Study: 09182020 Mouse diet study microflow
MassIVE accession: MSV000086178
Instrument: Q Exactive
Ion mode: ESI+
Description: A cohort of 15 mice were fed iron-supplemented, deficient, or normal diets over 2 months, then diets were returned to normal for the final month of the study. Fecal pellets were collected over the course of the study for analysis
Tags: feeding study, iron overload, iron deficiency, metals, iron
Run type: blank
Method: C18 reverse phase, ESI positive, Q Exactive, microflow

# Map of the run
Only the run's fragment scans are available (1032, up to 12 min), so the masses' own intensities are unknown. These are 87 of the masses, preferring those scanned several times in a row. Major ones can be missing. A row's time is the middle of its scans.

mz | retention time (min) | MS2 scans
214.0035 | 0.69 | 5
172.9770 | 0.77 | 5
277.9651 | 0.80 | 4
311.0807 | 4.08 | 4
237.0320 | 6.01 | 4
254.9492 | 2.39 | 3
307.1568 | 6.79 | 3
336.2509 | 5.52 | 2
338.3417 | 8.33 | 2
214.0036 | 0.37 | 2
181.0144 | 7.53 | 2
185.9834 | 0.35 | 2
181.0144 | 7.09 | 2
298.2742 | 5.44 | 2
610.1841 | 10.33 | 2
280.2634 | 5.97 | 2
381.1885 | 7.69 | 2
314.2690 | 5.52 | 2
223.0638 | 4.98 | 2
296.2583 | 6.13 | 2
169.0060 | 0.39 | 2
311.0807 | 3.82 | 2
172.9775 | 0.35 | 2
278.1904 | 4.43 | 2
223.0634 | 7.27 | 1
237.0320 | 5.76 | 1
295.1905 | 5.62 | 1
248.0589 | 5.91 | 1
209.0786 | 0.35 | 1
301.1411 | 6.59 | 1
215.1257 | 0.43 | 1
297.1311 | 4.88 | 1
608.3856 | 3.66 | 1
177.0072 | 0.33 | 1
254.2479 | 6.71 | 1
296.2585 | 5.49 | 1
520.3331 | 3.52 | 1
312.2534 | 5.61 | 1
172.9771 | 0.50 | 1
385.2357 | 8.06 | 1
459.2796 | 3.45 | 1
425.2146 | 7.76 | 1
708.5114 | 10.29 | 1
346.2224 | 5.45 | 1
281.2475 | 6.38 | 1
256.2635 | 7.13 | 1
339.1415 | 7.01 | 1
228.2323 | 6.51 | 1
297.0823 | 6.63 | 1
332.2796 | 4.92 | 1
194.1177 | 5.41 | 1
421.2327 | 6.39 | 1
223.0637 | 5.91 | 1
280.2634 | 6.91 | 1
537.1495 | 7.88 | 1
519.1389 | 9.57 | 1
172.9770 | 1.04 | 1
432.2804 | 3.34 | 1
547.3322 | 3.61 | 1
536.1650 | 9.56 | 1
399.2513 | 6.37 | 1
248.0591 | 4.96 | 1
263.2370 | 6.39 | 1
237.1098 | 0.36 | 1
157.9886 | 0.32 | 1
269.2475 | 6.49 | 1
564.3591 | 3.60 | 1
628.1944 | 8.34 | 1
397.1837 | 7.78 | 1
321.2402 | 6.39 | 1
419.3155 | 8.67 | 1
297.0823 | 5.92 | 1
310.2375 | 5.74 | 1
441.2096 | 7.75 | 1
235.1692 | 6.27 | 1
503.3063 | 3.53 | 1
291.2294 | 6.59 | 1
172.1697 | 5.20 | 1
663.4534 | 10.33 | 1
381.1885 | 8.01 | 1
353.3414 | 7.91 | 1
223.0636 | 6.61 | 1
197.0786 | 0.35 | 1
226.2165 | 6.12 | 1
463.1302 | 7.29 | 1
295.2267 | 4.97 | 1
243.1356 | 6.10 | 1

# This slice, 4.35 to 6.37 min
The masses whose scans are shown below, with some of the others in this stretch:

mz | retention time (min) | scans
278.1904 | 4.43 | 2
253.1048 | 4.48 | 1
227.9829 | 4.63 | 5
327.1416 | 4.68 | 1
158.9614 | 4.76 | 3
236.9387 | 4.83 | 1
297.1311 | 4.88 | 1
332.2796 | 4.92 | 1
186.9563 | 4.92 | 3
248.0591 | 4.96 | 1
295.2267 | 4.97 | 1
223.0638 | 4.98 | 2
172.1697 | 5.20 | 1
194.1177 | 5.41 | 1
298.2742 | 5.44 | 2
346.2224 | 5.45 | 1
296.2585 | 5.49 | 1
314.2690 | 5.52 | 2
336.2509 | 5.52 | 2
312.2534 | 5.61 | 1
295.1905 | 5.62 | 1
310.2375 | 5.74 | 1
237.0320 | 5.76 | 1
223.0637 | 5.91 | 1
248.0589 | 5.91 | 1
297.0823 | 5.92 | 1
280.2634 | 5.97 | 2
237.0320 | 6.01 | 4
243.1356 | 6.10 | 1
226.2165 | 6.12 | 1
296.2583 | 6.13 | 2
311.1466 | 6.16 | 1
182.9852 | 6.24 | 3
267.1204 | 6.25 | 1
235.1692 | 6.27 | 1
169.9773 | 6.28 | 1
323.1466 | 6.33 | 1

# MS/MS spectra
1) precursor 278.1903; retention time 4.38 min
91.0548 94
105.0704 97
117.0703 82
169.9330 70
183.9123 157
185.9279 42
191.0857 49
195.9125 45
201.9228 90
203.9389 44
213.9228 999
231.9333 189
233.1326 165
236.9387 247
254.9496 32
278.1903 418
Ion formula C20H24N+; adduct and structure open. Some main peaks are unassigned, so the spectrum may be mixed.

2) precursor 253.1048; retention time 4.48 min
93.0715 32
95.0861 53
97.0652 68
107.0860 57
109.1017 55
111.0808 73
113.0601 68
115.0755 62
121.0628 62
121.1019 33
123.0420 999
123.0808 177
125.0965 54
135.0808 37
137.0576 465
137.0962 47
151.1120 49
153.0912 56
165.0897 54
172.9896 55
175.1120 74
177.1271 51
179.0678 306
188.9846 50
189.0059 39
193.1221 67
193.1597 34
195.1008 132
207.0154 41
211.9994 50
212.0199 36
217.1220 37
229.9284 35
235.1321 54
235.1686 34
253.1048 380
Best ion formula, uncertain: C11H18NaO5+.
Peak assignments:
  95.0861: C7H11+
  97.0652: C6H9O+
  107.0860: C8H11+
  109.1017: C8H13+
  111.0808: C7H11O+
  113.0601: C6H9O2+
  115.0755: C6H11O2+
  121.0628: C6H10NaO+
  125.0965: C8H13O+
  137.0576: C6H10NaO2+
  137.0962: C9H13O+
  151.1120: C10H15O+
  153.0912: C9H13O2+
  165.0897: C8H14NaO2+ (C3H4O3 lost)
  179.0678: C8H12NaO3+ (C3H6O2 lost)
  195.1008: C9H16NaO3+ (C2H2O2 lost)
  253.1048: C11H18NaO5+ precursor

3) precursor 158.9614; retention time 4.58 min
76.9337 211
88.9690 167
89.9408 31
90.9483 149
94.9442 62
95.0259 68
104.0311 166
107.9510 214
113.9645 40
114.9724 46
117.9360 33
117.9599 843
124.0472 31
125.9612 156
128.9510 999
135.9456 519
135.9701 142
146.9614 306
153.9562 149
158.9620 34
Reads as salt cluster ion.

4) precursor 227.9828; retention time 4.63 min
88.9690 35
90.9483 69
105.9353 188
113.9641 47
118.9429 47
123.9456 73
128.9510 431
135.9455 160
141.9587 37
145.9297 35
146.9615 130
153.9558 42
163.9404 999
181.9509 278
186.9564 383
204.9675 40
Reads as inorganic or metal-containing ion.

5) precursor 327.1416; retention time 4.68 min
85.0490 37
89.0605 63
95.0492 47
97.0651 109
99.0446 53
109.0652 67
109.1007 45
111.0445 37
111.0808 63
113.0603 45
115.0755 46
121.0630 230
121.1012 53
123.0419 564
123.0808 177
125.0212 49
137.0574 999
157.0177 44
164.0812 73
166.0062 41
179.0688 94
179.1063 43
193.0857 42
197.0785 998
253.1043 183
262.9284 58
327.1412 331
Ion C14H24NaO7+, likely [M+Na]+ of C14H24O7; structure open.
Peak assignments:
  89.0605: C4H9O2+
  95.0492: C6H7O+
  97.0651: C6H9O+
  99.0446: C5H7O2+
  109.0652: C7H9O+
  109.1007: C8H13+
  111.0808: C7H11O+
  113.0603: C6H9O2+
  115.0755: C6H11O2+
  121.0630: C6H10NaO+
  121.1012: C9H13+
  125.0212: C4H6NaO3+
  137.0574: C6H10NaO2+
  179.0688: C8H12NaO3+
  179.1063: C11H15O2+
  193.0857: C11H13O3+
  197.0785: C8H14NaO4+
  327.1412: C14H24NaO7+ precursor

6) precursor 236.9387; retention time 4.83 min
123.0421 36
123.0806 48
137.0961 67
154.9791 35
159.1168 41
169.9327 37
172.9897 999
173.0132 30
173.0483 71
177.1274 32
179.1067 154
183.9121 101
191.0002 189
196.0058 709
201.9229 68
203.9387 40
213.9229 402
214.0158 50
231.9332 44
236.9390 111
Reads as iron adduct ion (FeC4H7NO5S+).

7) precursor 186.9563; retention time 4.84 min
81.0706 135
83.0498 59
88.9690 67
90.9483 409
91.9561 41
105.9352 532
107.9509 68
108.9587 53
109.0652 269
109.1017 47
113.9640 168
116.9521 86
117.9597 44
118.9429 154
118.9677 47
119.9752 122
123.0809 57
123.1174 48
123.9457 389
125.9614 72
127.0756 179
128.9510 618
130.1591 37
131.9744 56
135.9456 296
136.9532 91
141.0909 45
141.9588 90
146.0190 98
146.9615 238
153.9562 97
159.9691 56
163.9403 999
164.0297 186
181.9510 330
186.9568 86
Reads as inorganic or metal-containing ion.

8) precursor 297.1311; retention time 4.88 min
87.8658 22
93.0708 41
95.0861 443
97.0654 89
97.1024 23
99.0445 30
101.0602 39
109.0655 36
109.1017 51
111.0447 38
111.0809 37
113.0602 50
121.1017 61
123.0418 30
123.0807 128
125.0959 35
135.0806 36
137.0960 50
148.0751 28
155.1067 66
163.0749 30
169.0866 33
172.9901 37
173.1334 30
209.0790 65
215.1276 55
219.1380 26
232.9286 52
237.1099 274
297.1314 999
Best ion formula, uncertain: C13H22NaO6+.
Structure candidates for C13H22O6 [M+Na]+, most likely first:
  COC1C(C)C(COC(C)=O)OC(OC(C)=O)C1C: 0.14
  4,7-diacetyloxyheptyl acetate, CC(=O)OCCCC(CCCOC(C)=O)OC(C)=O: 0.08
  COC1OC(COC(C)=O)C(C)C(C)C1OC(C)=O: 0.05
  other: 0.73
Peak assignments:
  93.0708: C7H9+
  95.0861: C7H11+
  97.0654: C6H9O+
  97.1024: C7H13+
  99.0445: C5H7O2+
  101.0602: C5H9O2+
  109.0655: C7H9O+
  109.1017: C8H13+
  111.0447: C6H7O2+
  111.0809: C7H11O+
  113.0602: C6H9O2+
  121.1017: C9H13+
  125.0959: C8H13O+
  135.0806: C9H11O+
  137.0960: C9H13O+
  155.1067: C9H15O2+
  169.0866: C9H13O3+
  209.0790: C9H14NaO4+ (C4H8O2 lost)
  215.1276: C11H19O4+ (C2H3NaO2 lost)
  237.1099: C11H18NaO4+ (C2H4O2 lost)
  297.1314: C13H22NaO6+ precursor

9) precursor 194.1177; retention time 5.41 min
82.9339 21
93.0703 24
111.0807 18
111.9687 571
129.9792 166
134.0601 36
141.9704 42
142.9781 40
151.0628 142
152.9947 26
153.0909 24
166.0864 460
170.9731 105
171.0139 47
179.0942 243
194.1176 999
Ion formula C11H16NO2+; adduct and structure open.
Peak assignments:
  93.0703: C7H9+
  134.0601: C8H8NO+ (C3H8O lost)
  151.0628: C8H9NO2+•
  153.0909: C9H13O2+ (C2H3N lost)
  166.0864: C9H12NO2+ (C2H4 lost)
  179.0942: C10H13NO2+•
  194.1176: C11H16NO2+ precursor

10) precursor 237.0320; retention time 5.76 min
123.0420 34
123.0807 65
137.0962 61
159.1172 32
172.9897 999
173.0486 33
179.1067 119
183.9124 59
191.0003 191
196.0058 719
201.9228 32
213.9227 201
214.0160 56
Reads as iron adduct ion (FeC9H13N2O2+).

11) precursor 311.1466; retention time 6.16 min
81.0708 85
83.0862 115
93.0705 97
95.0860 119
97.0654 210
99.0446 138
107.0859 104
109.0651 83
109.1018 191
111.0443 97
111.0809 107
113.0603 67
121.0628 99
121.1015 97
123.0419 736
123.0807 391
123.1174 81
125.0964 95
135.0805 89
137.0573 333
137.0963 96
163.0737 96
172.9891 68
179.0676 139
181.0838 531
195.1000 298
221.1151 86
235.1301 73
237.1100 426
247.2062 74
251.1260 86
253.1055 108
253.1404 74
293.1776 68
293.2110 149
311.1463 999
Ion C14H24NaO6+, likely [M+Na]+ of C14H24O6; structure open.
Peak assignments:
  81.0708: C6H9+
  83.0862: C6H11+
  93.0705: C7H9+
  95.0860: C7H11+
  97.0654: C6H9O+
  99.0446: C5H7O2+
  107.0859: C8H11+
  109.0651: C7H9O+
  109.1018: C8H13+
  111.0443: C6H7O2+
  111.0809: C7H11O+
  113.0603: C6H9O2+
  121.0628: C6H10NaO+
  121.1015: C9H13+
  123.1174: C9H15+
  125.0964: C8H13O+
  135.0805: C9H11O+
  137.0573: C6H10NaO2+
  137.0963: C9H13O+
  163.0737: C8H12NaO2+
  179.0676: C8H12NaO3+
  181.0838: C8H14NaO3+
  195.1000: C9H16NaO3+
  221.1151: C11H18NaO3+ (C3H6O3 lost)
  237.1100: C11H18NaO4+ (C3H6O2 lost)
  251.1260: C12H20NaO4+ (C2H4O2 lost)
  253.1055: C11H18NaO5+ (C3H6O lost)
  311.1463: C14H24NaO6+ precursor

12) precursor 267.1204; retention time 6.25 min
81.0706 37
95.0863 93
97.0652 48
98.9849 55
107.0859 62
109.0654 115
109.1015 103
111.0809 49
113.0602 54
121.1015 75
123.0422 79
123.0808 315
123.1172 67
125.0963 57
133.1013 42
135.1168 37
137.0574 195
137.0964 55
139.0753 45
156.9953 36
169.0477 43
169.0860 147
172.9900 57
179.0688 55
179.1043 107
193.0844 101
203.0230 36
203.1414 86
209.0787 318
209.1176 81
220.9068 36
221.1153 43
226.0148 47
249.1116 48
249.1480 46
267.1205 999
Ion C12H20NaO5+, likely [M+Na]+ of C12H20O5; structure open.
Peak assignments:
  81.0706: C6H9+
  95.0863: C7H11+
  97.0652: C6H9O+
  107.0859: C8H11+
  109.0654: C7H9O+
  109.1015: C8H13+
  111.0809: C7H11O+
  113.0602: C6H9O2+
  121.1015: C9H13+
  123.1172: C9H15+
  125.0963: C8H13O+
  133.1013: C10H13+
  135.1168: C10H15+
  137.0574: C6H10NaO2+
  137.0964: C9H13O+
  139.0753: C8H11O2+
  169.0477: C6H10NaO4+ (C6H10O lost)
  169.0860: C9H13O3+ (C3H7NaO2 lost)
  179.0688: C8H12NaO3+ (C4H8O2 lost)
  179.1043: C9H16NaO2+ (C3H4O3 lost)
  193.0844: C9H14NaO3+ (C3H6O2 lost)
  209.0787: C9H14NaO4+ (C3H6O lost)
  209.1176: C12H17O3+
  221.1153: C11H18NaO3+ (CH2O2 lost)
  249.1116: C12H18NaO4+ (H2O lost)
  267.1205: C12H20NaO5+ precursor

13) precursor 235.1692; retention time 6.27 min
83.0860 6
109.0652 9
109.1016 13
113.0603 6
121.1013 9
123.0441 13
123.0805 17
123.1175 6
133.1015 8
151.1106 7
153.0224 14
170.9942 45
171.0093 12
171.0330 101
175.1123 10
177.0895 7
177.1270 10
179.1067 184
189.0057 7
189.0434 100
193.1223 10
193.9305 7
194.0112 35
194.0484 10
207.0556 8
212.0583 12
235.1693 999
Ion C15H23O2+, likely [M+H]+ of C15H22O2; structure open.

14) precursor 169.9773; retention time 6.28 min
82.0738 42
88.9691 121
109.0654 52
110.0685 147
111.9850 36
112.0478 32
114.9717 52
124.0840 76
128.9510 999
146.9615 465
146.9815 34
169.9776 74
Reads as inorganic or metal-containing ion.

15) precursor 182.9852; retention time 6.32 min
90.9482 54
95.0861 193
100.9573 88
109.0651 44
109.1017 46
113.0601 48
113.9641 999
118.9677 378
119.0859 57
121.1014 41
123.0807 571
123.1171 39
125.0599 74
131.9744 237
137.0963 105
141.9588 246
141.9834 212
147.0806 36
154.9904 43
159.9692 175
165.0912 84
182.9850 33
Reads as inorganic or metal-containing ion.

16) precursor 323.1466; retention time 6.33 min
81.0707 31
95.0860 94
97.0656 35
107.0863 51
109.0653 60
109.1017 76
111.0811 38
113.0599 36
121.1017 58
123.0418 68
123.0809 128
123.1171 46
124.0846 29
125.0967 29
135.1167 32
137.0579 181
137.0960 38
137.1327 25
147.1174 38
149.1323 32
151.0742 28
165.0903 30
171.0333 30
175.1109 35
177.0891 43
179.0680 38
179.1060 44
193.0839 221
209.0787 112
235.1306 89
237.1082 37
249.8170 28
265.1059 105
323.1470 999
Ion C15H24NaO6+, likely [M+Na]+ of C15H24O6; structure open.
Peak assignments:
  81.0707: C6H9+
  95.0860: C7H11+
  97.0656: C6H9O+
  107.0863: C8H11+
  109.0653: C7H9O+
  109.1017: C8H13+
  111.0811: C7H11O+
  113.0599: C6H9O2+
  121.1017: C9H13+
  123.1171: C9H15+
  125.0967: C8H13O+
  135.1167: C10H15+
  137.0579: C6H10NaO2+
  137.0960: C9H13O+
  137.1327: C10H17+
  147.1174: C11H15+
  149.1323: C11H17+
  151.0742: C7H12NaO2+
  175.1109: C10H16NaO+
  177.0891: C9H14NaO2+
  179.0680: C8H12NaO3+
  193.0839: C9H14NaO3+
  209.0787: C9H14NaO4+
  235.1306: C12H20NaO3+ (C3H4O3 lost)
  265.1059: C12H18NaO5+ (C3H6O lost)
  323.1470: C15H24NaO6+ precursor

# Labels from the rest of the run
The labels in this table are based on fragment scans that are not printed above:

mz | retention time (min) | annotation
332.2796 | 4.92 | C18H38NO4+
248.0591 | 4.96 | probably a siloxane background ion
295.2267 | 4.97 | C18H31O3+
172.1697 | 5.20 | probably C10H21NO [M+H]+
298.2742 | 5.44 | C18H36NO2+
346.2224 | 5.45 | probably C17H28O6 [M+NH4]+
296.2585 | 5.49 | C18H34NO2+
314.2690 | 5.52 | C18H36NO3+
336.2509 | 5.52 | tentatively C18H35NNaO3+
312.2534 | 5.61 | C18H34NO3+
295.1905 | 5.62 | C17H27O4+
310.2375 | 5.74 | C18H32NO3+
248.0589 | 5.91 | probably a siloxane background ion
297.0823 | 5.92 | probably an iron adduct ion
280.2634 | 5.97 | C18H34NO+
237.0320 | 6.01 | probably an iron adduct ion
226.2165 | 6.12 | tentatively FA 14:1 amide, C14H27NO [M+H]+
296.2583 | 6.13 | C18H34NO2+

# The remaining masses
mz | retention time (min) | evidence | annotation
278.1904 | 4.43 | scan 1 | probably C20H24N+ (the spectrum may be mixed)
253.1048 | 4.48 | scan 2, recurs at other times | tentatively C11H18NaO5+ (perhaps background, or a peak's tail)
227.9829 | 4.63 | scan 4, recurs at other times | probably an inorganic or metal-containing ion (perhaps background, or a peak's tail)
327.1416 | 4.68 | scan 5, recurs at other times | probably C14H24O7 [M+Na]+ (perhaps background, or a peak's tail)
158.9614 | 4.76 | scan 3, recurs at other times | probably a salt cluster ion (perhaps background, or a peak's tail)
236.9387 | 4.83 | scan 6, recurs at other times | probably an iron adduct ion (perhaps background, or a peak's tail)
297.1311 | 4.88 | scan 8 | tentatively C13H22NaO6+
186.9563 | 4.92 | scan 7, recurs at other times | probably an inorganic or metal-containing ion (perhaps background, or a peak's tail)
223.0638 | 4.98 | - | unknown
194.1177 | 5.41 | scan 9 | C11H16NO2+
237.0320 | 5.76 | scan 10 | probably an iron adduct ion
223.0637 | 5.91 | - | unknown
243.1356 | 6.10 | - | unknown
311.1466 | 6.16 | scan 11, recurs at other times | probably C14H24O6 [M+Na]+ (perhaps background, or a peak's tail)
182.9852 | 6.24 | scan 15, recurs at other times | probably an inorganic or metal-containing ion (perhaps background, or a peak's tail)
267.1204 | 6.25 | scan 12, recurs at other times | probably C12H20O5 [M+Na]+ (perhaps background, or a peak's tail)
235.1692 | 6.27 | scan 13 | probably C15H22O2 [M+H]+
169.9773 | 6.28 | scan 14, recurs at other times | probably an inorganic or metal-containing ion (perhaps background, or a peak's tail)
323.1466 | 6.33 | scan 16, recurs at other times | probably C15H24O6 [M+Na]+ (perhaps background, or a peak's tail)